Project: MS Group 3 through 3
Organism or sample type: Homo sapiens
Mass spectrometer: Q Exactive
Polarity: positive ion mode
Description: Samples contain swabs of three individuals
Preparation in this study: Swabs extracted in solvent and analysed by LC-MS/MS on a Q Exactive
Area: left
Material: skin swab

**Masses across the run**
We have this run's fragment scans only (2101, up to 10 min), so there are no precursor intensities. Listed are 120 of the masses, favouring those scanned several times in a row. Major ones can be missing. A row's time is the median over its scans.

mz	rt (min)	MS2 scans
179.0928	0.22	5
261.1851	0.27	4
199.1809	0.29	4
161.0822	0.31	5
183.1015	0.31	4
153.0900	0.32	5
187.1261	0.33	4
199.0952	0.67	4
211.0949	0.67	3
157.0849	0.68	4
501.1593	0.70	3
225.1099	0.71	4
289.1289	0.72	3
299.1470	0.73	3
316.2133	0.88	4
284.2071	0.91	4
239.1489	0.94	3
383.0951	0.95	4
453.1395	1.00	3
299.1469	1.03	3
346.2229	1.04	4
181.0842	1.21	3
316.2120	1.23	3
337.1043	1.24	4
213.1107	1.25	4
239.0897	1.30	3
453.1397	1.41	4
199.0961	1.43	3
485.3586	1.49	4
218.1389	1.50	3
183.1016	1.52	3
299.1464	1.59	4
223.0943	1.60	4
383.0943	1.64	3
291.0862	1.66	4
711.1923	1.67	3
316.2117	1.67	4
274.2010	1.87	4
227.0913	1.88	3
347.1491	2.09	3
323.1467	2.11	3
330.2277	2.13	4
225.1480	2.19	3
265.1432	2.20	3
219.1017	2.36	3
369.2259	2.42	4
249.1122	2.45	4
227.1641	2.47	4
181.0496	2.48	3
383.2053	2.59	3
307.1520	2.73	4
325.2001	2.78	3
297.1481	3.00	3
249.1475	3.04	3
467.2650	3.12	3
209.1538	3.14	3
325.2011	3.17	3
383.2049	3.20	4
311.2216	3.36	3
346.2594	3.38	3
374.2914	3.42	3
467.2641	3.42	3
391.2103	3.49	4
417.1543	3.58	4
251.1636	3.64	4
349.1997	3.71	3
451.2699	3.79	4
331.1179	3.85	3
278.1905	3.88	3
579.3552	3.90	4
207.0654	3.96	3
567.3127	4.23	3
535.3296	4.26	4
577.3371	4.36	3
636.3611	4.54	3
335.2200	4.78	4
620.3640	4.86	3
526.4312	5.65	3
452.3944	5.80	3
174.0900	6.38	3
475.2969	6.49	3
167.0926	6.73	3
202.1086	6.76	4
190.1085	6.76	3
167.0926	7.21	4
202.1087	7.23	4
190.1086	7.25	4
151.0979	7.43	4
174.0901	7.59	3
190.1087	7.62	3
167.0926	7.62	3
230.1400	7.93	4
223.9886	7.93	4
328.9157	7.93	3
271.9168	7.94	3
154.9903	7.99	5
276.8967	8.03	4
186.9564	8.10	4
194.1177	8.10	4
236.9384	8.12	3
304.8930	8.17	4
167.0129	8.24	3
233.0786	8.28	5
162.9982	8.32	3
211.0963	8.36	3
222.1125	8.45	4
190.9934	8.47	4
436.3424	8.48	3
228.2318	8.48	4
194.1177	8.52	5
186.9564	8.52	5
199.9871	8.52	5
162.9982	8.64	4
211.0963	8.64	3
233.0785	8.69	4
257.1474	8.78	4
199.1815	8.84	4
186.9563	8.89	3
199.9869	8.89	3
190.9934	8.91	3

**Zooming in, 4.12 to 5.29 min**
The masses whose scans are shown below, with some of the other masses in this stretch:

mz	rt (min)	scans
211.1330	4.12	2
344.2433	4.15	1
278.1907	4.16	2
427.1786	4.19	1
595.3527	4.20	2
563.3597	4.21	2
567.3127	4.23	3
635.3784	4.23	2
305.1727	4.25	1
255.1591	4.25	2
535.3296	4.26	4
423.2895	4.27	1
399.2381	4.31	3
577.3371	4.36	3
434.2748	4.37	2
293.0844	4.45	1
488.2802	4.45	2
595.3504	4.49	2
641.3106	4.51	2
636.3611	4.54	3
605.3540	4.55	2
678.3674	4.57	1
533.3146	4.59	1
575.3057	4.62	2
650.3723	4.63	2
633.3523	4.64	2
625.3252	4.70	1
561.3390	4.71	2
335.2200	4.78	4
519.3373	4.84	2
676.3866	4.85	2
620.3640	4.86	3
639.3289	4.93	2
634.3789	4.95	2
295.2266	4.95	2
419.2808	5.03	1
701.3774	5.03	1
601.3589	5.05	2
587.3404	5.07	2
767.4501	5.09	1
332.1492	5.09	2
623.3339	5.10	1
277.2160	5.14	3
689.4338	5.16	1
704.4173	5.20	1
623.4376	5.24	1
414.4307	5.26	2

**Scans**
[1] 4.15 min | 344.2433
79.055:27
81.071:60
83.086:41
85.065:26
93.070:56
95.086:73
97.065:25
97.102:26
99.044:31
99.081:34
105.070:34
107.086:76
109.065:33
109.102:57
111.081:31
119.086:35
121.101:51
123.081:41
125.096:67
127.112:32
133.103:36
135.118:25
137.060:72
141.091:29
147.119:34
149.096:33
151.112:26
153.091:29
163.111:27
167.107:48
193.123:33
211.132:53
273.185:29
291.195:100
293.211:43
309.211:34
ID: Ion formula probably C18H34NO5+. (p = 0.81).
Annotated peaks: 291.195: C18H27O3+; 273.185: C18H25O2+; 211.132: C12H19O3+; 167.107: C10H15O2+; 163.111: C11H15O+; 153.091: C9H13O2+; 151.112: C10H15O+; 141.091: C8H13O2+; 137.060: C8H9O2+; 127.112: C8H15O+; 119.086: C9H11+; 111.081: C7H11O+; 109.102: C8H13+; 109.065: C7H9O+; 107.086: C8H11+; 105.070: C8H9+; 99.081: C6H11O+; 99.044: C5H7O2+; 97.102: C7H13+; 97.065: C6H9O+; 95.086: C7H11+; 93.070: C7H9+; 85.065: C5H9O+; 83.086: C6H11+; 81.071: C6H9+; 79.055: C6H7+

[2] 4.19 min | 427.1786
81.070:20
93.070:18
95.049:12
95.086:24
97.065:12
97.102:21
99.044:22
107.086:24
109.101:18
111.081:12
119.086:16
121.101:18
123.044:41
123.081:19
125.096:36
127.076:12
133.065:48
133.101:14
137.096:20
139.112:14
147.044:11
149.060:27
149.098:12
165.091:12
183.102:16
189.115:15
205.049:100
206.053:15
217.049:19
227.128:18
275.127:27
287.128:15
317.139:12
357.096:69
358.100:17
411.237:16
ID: Low-mass fragments fit 137.096 C9H13O+, 133.101 C10H13+, 127.076 C7H11O2+, 123.044 C7H7O2+, 119.086 C9H11+, 111.081 C7H11O+, 109.101 C8H13+, 107.086 C8H11+, 99.044 C5H7O2+, 97.102 C7H13+, 97.065 C6H9O+, 95.086 C7H11+, 95.049 C6H7O+, 93.070 C7H9+, 81.070 C6H9+.

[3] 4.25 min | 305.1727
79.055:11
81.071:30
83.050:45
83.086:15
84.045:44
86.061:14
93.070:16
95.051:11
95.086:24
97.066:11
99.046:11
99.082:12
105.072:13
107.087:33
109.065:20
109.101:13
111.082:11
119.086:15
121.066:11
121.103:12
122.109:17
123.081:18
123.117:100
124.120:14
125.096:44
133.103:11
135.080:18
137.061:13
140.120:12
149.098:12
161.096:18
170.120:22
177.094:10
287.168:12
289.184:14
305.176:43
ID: Ion formula probably C16H26NaO4+. This ion alone may not settle the call. (p = 0.89).
Annotated peaks: 161.096: C11H13O+; 123.117: C9H15+; 119.086: C9H11+; 109.101: C8H13+; 109.065: C7H9O+; 95.086: C7H11+; 93.070: C7H9+; 83.086: C6H11+; 83.050: C5H7O+; 81.071: C6H9+

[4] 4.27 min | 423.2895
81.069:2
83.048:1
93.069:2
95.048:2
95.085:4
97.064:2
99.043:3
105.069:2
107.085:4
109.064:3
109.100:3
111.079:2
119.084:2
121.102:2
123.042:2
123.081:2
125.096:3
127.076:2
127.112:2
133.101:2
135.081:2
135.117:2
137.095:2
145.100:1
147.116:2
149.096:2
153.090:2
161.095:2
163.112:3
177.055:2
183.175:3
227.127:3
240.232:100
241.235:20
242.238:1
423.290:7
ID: Tentatively CCCCCCCCCCCC(=O)NCCC[N+](C)(C)CC(O)CS(=O)(=O)[O-] or a related isomer (C20H42N2O5S, [M+H]+). This ion alone may not settle the call. (p = 0.51).
Annotated peaks: 423.290: precursor; 240.232: C15H30NO+; 95.085: C7H11+

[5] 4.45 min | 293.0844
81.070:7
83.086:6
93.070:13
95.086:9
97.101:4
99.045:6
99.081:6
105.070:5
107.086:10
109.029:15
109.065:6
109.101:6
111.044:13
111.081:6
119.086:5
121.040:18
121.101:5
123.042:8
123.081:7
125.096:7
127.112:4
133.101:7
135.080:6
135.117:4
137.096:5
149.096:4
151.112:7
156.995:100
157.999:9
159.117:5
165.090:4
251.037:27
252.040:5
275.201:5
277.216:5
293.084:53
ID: Tentatively 4-((4-Isopropoxyphenyl)sulfonyl)phenol, CC(C)Oc1ccc(S(=O)(=O)c2ccc(O)cc2)cc1 (C15H16O4S, [M+H]+). (p = 0.57). Class: Benzene and substituted derivatives.
Chance of each structure for C15H16O4S [M+H]+: 4-((4-Isopropoxyphenyl)sulfonyl)phenol, CC(C)Oc1ccc(S(=O)(=O)c2ccc(O)cc2)cc1 (0.57); not listed (0.43)
Annotated peaks: 293.084: precursor; 251.037: C12H11O4S+; 165.090: C10H13O2+; 159.117: C12H15+; 156.995: C6H5O3S+; 137.096: C9H13O+; 133.101: C10H13+; 119.086: C9H11+; 111.081: C7H11O+; 111.044: C6H7O2+; 109.101: C8H13+; 109.065: C7H9O+; 109.029: C6H5O2+; 107.086: C8H11+; 105.070: C8H9+; 99.081: C6H11O+; 99.045: C5H7O2+; 97.101: C7H13+; 95.086: C7H11+; 93.070: C7H9+; 83.086: C6H11+; 81.070: C6H9+

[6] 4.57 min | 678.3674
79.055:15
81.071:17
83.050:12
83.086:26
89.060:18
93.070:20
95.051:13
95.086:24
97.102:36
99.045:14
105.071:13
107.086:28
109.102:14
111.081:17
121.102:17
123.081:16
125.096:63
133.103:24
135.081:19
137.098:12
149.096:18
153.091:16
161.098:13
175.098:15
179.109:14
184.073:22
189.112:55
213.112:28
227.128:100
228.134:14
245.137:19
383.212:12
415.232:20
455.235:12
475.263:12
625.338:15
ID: Formula candidates: C32H56NO14+, score 0.13. Low-mass fragments fit 111.081 C7H11O+, 107.086 C8H11+, 97.102 C7H13+, 95.086 C7H11+, 93.070 C7H9+, 89.060 C4H9O2+, 83.086 C6H11+, 81.071 C6H9+.

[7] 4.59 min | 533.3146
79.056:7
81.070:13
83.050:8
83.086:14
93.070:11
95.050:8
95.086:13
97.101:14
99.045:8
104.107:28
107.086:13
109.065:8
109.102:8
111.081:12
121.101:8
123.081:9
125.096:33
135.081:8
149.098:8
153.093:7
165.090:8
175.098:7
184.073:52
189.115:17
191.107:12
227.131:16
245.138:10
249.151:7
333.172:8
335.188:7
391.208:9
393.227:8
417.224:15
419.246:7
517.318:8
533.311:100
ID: Low-mass fragments fit 111.081 C7H11O+, 109.102 C8H13+, 109.065 C7H9O+, 107.086 C8H11+, 104.107 C5H14NO+, 99.045 C5H7O2+, 97.101 C7H13+, 95.086 C7H11+, 95.050 C6H7O+, 93.070 C7H9+, 83.086 C6H11+, 83.050 C5H7O+, 81.070 C6H9+.

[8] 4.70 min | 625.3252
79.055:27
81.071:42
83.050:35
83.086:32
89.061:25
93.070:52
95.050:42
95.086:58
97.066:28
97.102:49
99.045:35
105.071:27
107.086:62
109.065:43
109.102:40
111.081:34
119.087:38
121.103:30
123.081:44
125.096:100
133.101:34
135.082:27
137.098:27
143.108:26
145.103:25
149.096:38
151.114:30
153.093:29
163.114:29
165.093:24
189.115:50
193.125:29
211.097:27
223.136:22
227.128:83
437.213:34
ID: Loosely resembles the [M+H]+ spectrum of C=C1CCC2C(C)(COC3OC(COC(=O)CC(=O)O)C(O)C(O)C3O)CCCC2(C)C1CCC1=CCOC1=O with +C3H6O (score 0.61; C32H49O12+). Low-mass fragments fit 133.101 C10H13+, 111.081 C7H11O+, 109.102 C8H13+, 109.065 C7H9O+, 107.086 C8H11+, 99.045 C5H7O2+, 97.102 C7H13+, 95.086 C7H11+, 95.050 C6H7O+, 93.070 C7H9+, 83.086 C6H11+, 83.050 C5H7O+, 81.071 C6H9+.

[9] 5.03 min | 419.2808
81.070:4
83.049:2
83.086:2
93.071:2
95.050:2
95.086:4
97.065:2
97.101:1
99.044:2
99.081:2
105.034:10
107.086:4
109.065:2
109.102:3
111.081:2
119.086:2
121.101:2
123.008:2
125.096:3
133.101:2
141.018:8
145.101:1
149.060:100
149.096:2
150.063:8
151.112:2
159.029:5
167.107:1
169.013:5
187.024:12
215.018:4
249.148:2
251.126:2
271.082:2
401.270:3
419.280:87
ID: Formula candidates: C25H39O5+, score 0.72. If C25H39O5+: fragments: 169.013 C7H5O5+, 159.029 C6H7O5+, 149.060 C9H9O2+, 141.018 C6H5O4+, 107.086 C8H11+, 105.034 C7H5O+.

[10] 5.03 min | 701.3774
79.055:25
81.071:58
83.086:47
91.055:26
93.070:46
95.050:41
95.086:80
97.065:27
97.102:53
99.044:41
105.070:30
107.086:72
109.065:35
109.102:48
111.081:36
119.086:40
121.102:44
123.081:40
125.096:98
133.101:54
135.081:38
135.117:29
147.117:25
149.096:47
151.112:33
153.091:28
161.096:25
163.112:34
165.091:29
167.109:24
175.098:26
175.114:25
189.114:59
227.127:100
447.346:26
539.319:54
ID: Low-mass fragments fit 163.112 C11H15O+, 151.112 C10H15O+, 147.117 C11H15+, 135.117 C10H15+, 133.101 C10H13+, 119.086 C9H11+, 111.081 C7H11O+, 109.102 C8H13+, 109.065 C7H9O+, 107.086 C8H11+, 105.070 C8H9+, 99.044 C5H7O2+, 97.102 C7H13+, 97.065 C6H9O+, 95.086 C7H11+, 95.050 C6H7O+, 93.070 C7H9+, 91.055 C7H7+, 83.086 C6H11+, 81.071 C6H9+, 79.055 C6H7+.

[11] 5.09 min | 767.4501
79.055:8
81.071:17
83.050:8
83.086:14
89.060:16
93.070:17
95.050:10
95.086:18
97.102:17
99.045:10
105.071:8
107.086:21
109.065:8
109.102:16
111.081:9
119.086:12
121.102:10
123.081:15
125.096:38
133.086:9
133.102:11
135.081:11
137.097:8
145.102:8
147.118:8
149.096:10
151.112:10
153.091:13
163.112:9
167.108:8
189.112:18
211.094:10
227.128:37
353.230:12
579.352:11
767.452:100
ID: Low-mass fragments fit 151.112 C10H15O+, 133.102 C10H13+, 133.086 C6H13O3+, 119.086 C9H11+, 111.081 C7H11O+, 109.102 C8H13+, 109.065 C7H9O+, 107.086 C8H11+, 99.045 C5H7O2+, 97.102 C7H13+, 95.086 C7H11+, 95.050 C6H7O+, 93.070 C7H9+, 89.060 C4H9O2+, 83.086 C6H11+, 81.071 C6H9+.

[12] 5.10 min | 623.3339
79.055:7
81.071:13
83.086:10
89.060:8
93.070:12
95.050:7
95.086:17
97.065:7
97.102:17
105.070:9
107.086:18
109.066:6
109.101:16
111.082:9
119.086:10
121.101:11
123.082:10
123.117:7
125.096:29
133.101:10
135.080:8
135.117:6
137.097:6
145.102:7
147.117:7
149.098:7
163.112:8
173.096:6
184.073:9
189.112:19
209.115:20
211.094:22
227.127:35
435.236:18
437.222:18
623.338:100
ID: Low-mass fragments fit 147.117 C11H15+, 145.102 C11H13+, 137.097 C9H13O+, 135.117 C10H15+, 133.101 C10H13+, 123.117 C9H15+, 119.086 C9H11+, 109.101 C8H13+, 107.086 C8H11+, 105.070 C8H9+, 97.102 C7H13+, 97.065 C6H9O+, 95.086 C7H11+, 95.050 C6H7O+, 93.070 C7H9+, 89.060 C4H9O2+, 83.086 C6H11+, 81.071 C6H9+, 79.055 C6H7+.

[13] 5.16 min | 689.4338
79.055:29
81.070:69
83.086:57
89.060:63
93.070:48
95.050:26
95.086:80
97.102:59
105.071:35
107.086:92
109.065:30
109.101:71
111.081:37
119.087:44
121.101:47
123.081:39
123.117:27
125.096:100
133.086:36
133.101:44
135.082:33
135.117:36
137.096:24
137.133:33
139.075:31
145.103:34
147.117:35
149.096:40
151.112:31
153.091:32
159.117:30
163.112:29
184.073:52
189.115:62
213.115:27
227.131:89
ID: Low-mass fragments fit 163.112 C11H15O+, 159.117 C12H15+, 151.112 C10H15O+, 147.117 C11H15+, 137.133 C10H17+, 137.096 C9H13O+, 135.117 C10H15+, 133.101 C10H13+, 133.086 C6H13O3+, 123.117 C9H15+, 111.081 C7H11O+, 109.101 C8H13+, 109.065 C7H9O+, 107.086 C8H11+, 97.102 C7H13+, 95.086 C7H11+, 95.050 C6H7O+, 93.070 C7H9+, 89.060 C4H9O2+, 83.086 C6H11+, 81.070 C6H9+, 79.055 C6H7+.

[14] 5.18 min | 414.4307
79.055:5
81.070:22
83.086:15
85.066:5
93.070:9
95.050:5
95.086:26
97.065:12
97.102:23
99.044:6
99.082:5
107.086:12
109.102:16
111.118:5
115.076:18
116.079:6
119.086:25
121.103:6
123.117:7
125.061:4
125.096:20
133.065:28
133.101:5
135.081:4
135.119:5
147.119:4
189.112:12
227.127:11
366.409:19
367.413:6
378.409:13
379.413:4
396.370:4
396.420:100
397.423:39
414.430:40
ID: Likely formula C26H55NO2 ([M+H]+, ion C26H56NO2+). (p = 0.83).
Annotated peaks: 414.430: precursor; 396.420: C26H54NO+; 378.409: C26H52N+; 366.409: C25H52N+; 123.117: C9H15+; 115.076: C6H11O2+; 109.102: C8H13+; 107.086: C8H11+; 97.102: C7H13+; 97.065: C6H9O+; 95.086: C7H11+; 93.070: C7H9+; 83.086: C6H11+; 81.070: C6H9+; 79.055: C6H7+

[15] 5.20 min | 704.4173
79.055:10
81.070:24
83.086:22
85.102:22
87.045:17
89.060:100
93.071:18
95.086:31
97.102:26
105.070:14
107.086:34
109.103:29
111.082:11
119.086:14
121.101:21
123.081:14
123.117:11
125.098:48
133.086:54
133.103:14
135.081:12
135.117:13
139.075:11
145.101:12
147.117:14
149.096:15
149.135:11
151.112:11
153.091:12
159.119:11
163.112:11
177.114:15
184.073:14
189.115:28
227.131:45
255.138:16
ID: Low-mass fragments fit 163.112 C11H15O+, 151.112 C10H15O+, 147.117 C11H15+, 145.101 C11H13+, 135.117 C10H15+, 133.086 C6H13O3+, 123.117 C9H15+, 119.086 C9H11+, 107.086 C8H11+, 105.070 C8H9+, 97.102 C7H13+, 95.086 C7H11+, 89.060 C4H9O2+, 87.045 C4H7O2+, 85.102 C6H13+, 83.086 C6H11+, 81.070 C6H9+, 79.055 C6H7+.

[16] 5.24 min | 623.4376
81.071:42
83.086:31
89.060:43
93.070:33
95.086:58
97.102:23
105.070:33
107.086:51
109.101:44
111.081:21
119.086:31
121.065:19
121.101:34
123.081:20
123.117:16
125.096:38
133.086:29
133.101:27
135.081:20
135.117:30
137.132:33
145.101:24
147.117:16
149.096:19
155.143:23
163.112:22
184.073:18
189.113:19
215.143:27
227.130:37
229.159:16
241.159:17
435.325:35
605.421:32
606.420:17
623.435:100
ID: Formula candidates: C33H59N4O7+, score 0.14. Low-mass fragments fit 163.112 C11H15O+, 155.143 C10H19O+, 147.117 C11H15+, 145.101 C11H13+, 137.132 C10H17+, 135.117 C10H15+, 133.101 C10H13+, 133.086 C6H13O3+, 123.117 C9H15+, 121.065 C8H9O+, 119.086 C9H11+, 111.081 C7H11O+, 109.101 C8H13+, 107.086 C8H11+, 105.070 C8H9+, 97.102 C7H13+, 95.086 C7H11+, 93.070 C7H9+, 89.060 C4H9O2+, 83.086 C6H11+, 81.071 C6H9+.

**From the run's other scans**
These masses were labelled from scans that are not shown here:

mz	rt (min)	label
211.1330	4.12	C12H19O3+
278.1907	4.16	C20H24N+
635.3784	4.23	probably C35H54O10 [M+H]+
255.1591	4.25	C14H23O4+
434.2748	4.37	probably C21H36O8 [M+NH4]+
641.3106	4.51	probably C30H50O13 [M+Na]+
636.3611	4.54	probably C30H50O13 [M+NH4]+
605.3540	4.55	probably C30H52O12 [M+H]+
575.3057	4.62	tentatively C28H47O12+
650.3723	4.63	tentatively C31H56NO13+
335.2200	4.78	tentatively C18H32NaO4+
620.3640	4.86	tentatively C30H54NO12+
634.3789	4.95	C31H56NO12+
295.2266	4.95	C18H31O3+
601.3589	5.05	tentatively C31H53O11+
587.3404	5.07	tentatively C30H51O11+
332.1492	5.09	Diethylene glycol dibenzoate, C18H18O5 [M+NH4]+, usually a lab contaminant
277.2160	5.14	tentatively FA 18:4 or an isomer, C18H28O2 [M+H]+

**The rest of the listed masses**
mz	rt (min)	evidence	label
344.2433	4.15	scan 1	tentatively C18H34NO5+
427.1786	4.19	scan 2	unassigned
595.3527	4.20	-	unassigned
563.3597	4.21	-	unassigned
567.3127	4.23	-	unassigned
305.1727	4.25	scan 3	tentatively C16H26NaO4+
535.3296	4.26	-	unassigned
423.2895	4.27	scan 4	tentatively CCCCCCCCCCCC(=O)NCCC[N+](C)(C)CC(O)CS(=O)(=O)[O-] or an isomer, C20H42N2O5S [M+H]+, usually a lab contaminant
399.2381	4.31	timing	probably [M+H-H2O]+ of the molecule that gives 434.2748 (C21H36O8)
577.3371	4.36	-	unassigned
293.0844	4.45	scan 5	tentatively 4-((4-Isopropoxyphenyl)sulfonyl)phenol, C15H16O4S [M+H]+, usually a lab contaminant
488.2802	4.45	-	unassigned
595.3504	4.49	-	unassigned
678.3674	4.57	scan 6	unassigned
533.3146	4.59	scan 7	unassigned
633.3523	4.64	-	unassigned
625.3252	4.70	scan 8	unassigned
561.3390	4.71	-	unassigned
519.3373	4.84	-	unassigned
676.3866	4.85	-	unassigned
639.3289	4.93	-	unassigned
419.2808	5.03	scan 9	unassigned
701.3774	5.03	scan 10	unassigned
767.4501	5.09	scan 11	unassigned
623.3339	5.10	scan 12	unassigned
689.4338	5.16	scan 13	unassigned
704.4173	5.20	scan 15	unassigned
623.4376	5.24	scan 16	unassigned
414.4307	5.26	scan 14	probably C26H55NO2 [M+H]+

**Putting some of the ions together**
- At 4.37 min, 2 masses probably come from one molecule, C21H36O8: 434.2748 [M+NH4]+ and 399.2381 [M+H-H2O]+.